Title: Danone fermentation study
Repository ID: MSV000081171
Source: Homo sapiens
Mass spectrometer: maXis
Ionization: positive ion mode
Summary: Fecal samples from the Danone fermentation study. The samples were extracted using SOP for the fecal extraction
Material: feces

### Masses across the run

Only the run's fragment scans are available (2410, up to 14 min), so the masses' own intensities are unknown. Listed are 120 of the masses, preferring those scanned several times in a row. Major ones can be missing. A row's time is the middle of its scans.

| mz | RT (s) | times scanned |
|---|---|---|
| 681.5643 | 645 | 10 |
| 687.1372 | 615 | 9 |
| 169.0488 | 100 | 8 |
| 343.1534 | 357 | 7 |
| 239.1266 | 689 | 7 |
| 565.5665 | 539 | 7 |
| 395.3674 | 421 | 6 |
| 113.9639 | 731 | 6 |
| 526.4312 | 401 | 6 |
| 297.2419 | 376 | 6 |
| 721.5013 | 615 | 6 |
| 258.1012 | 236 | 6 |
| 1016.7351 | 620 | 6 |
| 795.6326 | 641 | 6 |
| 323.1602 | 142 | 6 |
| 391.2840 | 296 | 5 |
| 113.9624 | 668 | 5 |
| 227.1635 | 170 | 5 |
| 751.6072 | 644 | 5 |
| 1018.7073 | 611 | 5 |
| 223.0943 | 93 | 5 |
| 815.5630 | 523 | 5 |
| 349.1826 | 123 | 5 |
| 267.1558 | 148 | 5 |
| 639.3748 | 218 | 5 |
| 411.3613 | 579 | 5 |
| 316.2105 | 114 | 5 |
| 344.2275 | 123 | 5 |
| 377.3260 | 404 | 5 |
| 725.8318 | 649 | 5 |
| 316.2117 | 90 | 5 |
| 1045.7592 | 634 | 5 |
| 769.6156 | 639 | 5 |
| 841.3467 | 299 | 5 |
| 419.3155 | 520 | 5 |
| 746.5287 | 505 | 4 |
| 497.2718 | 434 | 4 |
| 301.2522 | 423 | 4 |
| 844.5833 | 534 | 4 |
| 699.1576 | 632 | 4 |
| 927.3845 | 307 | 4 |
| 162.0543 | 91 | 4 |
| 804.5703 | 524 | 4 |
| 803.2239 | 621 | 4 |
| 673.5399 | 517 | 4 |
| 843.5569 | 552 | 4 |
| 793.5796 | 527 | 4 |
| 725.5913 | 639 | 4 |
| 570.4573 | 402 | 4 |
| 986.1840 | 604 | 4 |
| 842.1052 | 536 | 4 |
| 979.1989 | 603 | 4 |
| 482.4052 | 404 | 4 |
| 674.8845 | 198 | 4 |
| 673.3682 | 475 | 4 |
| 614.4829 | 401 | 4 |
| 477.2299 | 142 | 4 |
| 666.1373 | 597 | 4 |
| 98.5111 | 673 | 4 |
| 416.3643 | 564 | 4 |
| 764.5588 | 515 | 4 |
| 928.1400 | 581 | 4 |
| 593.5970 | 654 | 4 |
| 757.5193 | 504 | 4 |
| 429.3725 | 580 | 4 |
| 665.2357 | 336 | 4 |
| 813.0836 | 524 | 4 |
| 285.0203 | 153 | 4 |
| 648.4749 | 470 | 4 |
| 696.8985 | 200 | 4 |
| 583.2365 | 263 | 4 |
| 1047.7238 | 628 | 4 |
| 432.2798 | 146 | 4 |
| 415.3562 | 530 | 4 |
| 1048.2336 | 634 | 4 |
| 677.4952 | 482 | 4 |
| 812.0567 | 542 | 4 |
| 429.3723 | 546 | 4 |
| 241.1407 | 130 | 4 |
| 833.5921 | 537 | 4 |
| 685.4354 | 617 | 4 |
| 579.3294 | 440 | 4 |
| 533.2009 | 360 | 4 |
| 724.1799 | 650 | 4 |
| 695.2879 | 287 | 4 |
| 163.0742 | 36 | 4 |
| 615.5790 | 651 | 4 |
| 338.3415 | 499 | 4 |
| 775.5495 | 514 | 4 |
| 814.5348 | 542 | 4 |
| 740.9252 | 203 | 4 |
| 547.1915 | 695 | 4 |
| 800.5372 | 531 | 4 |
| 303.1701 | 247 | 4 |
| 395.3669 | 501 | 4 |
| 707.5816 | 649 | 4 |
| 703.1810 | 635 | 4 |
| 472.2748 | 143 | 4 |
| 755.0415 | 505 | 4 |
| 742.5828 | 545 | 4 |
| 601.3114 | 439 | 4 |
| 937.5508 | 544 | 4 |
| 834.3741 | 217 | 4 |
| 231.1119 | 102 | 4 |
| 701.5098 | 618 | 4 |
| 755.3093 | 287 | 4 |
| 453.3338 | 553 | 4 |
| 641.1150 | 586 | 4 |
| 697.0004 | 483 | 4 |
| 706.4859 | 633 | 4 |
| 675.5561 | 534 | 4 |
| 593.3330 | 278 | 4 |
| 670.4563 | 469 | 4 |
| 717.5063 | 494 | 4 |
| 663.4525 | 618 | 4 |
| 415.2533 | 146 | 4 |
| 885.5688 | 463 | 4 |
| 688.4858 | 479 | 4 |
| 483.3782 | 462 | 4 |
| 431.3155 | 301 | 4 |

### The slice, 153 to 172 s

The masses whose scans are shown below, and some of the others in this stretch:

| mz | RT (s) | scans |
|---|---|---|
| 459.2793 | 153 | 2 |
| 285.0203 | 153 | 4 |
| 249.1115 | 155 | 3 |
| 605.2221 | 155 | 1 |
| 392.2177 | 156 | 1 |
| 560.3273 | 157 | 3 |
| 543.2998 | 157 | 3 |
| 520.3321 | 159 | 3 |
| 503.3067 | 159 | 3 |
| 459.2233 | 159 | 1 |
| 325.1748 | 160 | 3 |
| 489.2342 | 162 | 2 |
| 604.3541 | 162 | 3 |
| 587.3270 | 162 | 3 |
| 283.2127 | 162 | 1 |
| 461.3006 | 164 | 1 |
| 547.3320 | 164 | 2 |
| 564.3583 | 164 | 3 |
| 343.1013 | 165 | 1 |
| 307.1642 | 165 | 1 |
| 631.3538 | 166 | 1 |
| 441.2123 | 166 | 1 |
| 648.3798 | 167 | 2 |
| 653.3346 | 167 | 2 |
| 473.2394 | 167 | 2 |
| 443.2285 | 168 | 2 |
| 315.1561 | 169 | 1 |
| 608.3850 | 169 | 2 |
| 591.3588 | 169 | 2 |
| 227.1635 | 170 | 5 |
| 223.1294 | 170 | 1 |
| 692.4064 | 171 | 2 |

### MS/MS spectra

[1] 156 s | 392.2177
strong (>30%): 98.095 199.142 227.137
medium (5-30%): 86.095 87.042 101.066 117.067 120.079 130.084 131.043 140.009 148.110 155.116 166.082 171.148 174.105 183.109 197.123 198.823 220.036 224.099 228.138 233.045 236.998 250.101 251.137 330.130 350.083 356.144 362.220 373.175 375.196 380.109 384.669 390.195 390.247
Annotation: Ion formula probably C20H30N3O5+.

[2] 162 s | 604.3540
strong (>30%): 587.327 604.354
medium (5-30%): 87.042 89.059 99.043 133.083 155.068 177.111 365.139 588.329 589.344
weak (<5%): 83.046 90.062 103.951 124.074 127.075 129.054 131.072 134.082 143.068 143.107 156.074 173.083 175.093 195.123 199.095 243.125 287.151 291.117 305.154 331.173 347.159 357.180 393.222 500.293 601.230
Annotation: C26H54NO14+; most likely C26H50O14 as [M+NH4]+. No structure assigned.
Fragment ions: 604.354: C26H54NO14+ precursor; 587.327: C26H51O14+; 291.117: C23H15+; 195.123: C8H19O5+; 177.111: C8H17O4+; 89.059: C4H9O2+

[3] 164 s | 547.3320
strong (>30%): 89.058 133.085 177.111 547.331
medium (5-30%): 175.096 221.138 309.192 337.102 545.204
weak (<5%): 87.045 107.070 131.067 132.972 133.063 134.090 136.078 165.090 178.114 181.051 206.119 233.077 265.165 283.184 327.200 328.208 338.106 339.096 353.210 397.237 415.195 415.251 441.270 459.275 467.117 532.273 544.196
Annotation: Tentatively dodecaethylene glycol, OCCOCCOCCOCCOCCOCCOCCOCCOCCOCCOCCOCCO (C24H50O13, [M+H]+). Likely class: Organooxygen compounds.
Fragment ions: 547.331: C24H51O13+ precursor; 327.200: C14H31O8+; 309.192: C14H29O7+; 265.165: C12H25O6+; 221.138: C10H21O5+; 177.111: C8H17O4+; 175.096: C8H15O4+; 133.085: C6H13O3+
Chance of each structure for C24H50O13 [M+H]+: dodecaethylene glycol, OCCOCCOCCOCCOCCOCCOCCOCCOCCOCCOCCOCCO, p=68%; none of these, p=32%

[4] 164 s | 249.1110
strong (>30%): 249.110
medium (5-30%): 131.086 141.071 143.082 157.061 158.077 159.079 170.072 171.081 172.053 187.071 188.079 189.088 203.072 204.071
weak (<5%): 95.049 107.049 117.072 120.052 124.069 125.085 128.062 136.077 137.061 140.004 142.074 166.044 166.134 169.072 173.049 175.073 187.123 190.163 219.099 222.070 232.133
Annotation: Ion formula probably C14H17O4+.

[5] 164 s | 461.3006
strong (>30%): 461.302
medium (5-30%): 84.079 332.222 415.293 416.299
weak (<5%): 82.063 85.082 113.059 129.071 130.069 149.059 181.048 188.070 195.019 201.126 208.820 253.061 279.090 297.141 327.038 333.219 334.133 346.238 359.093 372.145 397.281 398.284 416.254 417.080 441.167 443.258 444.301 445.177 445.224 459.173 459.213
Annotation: Ion formula probably C26H41N2O5+.

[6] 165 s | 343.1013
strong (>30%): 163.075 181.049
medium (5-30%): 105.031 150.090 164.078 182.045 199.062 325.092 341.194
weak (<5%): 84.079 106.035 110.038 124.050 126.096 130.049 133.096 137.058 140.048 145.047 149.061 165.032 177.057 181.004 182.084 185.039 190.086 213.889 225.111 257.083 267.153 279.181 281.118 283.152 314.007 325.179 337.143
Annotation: Ion formula probably C15H19O9+.
Fragment ions: 325.092: C15H17O8+; 225.111: C12H17O4+; 181.049: C9H9O4+; 163.075: C10H11O2+

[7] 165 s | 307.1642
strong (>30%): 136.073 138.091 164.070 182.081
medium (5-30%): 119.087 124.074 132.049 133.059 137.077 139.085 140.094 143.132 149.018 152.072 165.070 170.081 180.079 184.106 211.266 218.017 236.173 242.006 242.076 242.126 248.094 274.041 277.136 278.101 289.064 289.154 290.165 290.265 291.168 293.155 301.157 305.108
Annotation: Ion formula probably C16H23N2O4+.
Fragment ions: 289.154: C16H21N2O3+; 182.081: C9H12NO3+; 170.081: C8H12NO3+; 164.070: C9H10NO2+; 138.091: C8H12NO+

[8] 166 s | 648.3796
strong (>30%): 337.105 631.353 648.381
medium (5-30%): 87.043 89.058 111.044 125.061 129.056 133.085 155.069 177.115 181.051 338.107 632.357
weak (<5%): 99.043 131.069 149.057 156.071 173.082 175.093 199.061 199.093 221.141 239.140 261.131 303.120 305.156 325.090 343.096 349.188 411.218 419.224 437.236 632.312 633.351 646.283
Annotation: Ion formula probably C28H58NO15+. This ion alone may not settle the call.
Fragment ions: 648.381: C28H58NO15+ precursor; 631.353: C28H55O15+; 181.051: C12H7NO+•; 177.115: C11H15NO+•; 155.069: C8H11O3+; 133.085: C6H13O3+; 111.044: C6H7O2+

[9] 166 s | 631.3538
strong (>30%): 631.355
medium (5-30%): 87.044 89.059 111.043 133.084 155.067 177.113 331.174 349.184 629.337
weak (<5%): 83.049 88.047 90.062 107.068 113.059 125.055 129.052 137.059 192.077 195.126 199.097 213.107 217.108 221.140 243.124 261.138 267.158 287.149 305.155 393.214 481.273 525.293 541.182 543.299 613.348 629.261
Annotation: C28H55O15+; most likely C28H54O15 as [M+H]+. No structure assigned.

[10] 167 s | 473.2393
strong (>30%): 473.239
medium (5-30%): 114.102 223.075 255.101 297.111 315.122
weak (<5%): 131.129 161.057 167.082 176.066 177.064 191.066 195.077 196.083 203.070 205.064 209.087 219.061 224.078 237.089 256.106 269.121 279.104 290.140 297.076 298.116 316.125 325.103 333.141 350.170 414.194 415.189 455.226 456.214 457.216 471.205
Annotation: Mass differences fit NH3 to 456.214. Fragments with one fitting formula: 131.129 C5H15N4+, 114.102 C5H12N3+. No formula scored well. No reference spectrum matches.

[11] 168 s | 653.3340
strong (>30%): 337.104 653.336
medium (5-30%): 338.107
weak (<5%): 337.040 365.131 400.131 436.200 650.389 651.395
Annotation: Elutes with scan 9, and together they fit one molecule, C28H54O15, as [M+H]+ there and [M+Na]+ here. The ion is then C28H54NaO15+.

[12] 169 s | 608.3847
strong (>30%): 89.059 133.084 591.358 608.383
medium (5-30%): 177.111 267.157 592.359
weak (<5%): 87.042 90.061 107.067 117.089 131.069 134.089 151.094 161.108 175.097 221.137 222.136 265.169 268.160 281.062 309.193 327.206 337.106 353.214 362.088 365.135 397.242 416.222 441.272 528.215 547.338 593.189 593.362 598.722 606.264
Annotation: Tentatively HO-PEG13-OH, OCCOCCOCCOCCOCCOCCOCCOCCOCCOCCOCCOCCOCCO (C26H54O14, [M+NH4]+). Likely class: Organooxygen compounds. This scan alone may not settle the call.
Fragment ions: 608.383: C26H58NO14+ precursor; 591.358: C26H55O14+; 267.157: C15H23O4+; 221.137: C10H21O5+; 175.097: C8H15O4+; 89.059: C4H9O2+
Chance of each structure for C26H54O14 [M+NH4]+: HO-PEG13-OH, OCCOCCOCCOCCOCCOCCOCCOCCOCCOCCOCCOCCOCCO, p=67%; none of these, p=33%

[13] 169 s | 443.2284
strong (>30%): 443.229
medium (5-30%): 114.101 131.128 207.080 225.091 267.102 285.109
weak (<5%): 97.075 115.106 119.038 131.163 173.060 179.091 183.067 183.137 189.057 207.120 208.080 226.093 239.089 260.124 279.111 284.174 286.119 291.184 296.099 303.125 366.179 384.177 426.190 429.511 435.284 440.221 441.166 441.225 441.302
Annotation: C23H31N4O5+; most likely C23H30N4O5 as [M+H]+. No structure assigned. This scan alone may not settle the call.
Fragment ions: 443.229: C23H31N4O5+ precursor; 384.177: C20H24N4O4+•; 366.179: C21H24N3O3+; 291.184: C20H23N2+; 286.119: C15H16N3O3+; 285.109: C15H15N3O3+•; 279.111: C17H15N2O2+; 267.102: C17H15O3+; 260.124: C10H18N3O5+; 225.091: C15H13O2+; 207.080: C15H11O+; 183.137: C11H19O2+; 183.067: C10H7N4+; 179.091: C7H15O5+; 173.060: C11H9O2+; 114.101: C5H12N3+; 97.075: C5H9N2+

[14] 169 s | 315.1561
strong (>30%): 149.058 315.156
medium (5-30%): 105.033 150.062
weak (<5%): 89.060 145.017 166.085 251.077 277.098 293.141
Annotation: No formula scored well. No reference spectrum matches.

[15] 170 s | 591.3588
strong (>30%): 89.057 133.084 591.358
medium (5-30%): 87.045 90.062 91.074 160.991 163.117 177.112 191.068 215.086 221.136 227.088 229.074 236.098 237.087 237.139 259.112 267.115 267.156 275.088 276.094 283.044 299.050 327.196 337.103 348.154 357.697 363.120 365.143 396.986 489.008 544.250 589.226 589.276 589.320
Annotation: Comes out with scan 12, and together they fit one molecule, C26H54O14, as [M+NH4]+ there and [M+H]+ here. The ion is then C26H55O14+.

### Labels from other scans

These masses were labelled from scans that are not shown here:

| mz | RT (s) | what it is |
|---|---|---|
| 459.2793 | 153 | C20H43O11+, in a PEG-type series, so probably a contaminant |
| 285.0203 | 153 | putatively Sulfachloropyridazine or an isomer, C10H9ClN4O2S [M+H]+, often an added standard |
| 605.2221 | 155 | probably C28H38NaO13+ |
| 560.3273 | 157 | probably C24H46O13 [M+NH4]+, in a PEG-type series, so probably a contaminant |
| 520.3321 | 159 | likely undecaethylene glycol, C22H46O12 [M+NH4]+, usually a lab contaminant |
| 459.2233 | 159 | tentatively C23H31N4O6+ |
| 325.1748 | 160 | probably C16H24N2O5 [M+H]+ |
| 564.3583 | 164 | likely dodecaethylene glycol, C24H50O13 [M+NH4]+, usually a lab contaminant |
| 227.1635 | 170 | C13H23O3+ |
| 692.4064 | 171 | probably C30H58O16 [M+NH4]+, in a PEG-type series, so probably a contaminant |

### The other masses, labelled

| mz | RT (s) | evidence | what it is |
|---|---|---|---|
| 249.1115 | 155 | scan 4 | tentatively C14H17O4+ |
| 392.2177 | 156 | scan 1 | tentatively C20H30N3O5+ |
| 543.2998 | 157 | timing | probably [M+H]+ of the molecule that gives 560.3273 (C24H46O13), in a PEG-type series, so probably a contaminant |
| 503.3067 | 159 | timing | probably [M+H]+ of the molecule that gives 520.3321 (likely undecaethylene glycol), usually a lab contaminant |
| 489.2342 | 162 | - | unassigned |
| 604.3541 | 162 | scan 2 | probably C26H50O14 [M+NH4]+, in a PEG-type series, so probably a contaminant |
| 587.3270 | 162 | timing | probably [M+H]+ of the molecule that gives 604.3541 (C26H50O14), in a PEG-type series, so probably a contaminant |
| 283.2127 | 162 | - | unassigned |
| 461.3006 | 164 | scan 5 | tentatively C26H41N2O5+ |
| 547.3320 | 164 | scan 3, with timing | probably [M+H]+ of the molecule that gives 564.3583 (likely dodecaethylene glycol), usually a lab contaminant |
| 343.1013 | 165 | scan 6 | tentatively C15H19O9+ |
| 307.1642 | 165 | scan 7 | tentatively C16H23N2O4+ |
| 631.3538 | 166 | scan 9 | probably C28H54O15 [M+H]+, in a PEG-type series, so probably a contaminant |
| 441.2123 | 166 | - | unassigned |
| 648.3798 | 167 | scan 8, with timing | probably [M+NH4]+ of the molecule that gives 631.3538 (C28H54O15), in a PEG-type series, so probably a contaminant |
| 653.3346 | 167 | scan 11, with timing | probably [M+Na]+ of the molecule that gives 631.3538 (C28H54O15), in a PEG-type series, so probably a contaminant |
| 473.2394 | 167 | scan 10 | unassigned |
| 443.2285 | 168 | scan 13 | probably C23H30N4O5 [M+H]+ |
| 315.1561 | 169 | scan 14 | unassigned |
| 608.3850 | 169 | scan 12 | tentatively HO-PEG13-OH, C26H54O14 [M+NH4]+, usually a lab contaminant |
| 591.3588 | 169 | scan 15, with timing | probably [M+H]+ of the molecule that gives 608.3850 (tentatively HO-PEG13-OH), usually a lab contaminant |
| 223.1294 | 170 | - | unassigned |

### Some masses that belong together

- At 157 s, 2 masses probably come from one molecule, C24H46O13, in a PEG-type series, so probably a contaminant: 560.3273 [M+NH4]+ and 543.2998 [M+H]+.
- At 159 s, 2 masses probably come from one molecule, likely undecaethylene glycol (C22H46O12), usually a lab contaminant: 520.3321 [M+NH4]+ and 503.3067 [M+H]+.
- At 162 s, 2 masses probably come from one molecule, C26H50O14, in a PEG-type series, so probably a contaminant: 604.3541 [M+NH4]+ and 587.3270 [M+H]+.
- At 164 s, 2 masses probably come from one molecule, likely dodecaethylene glycol (C24H50O13), usually a lab contaminant: 564.3583 [M+NH4]+ and 547.3320 [M+H]+.
- At 166 s, 3 masses probably come from one molecule, C28H54O15, in a PEG-type series, so probably a contaminant: 631.3538 [M+H]+, 653.3346 [M+Na]+ and 648.3798 [M+NH4]+.
- At 169 s, 2 masses probably come from one molecule, tentatively HO-PEG13-OH (C26H54O14), usually a lab contaminant: 608.3850 [M+NH4]+ and 591.3588 [M+H]+.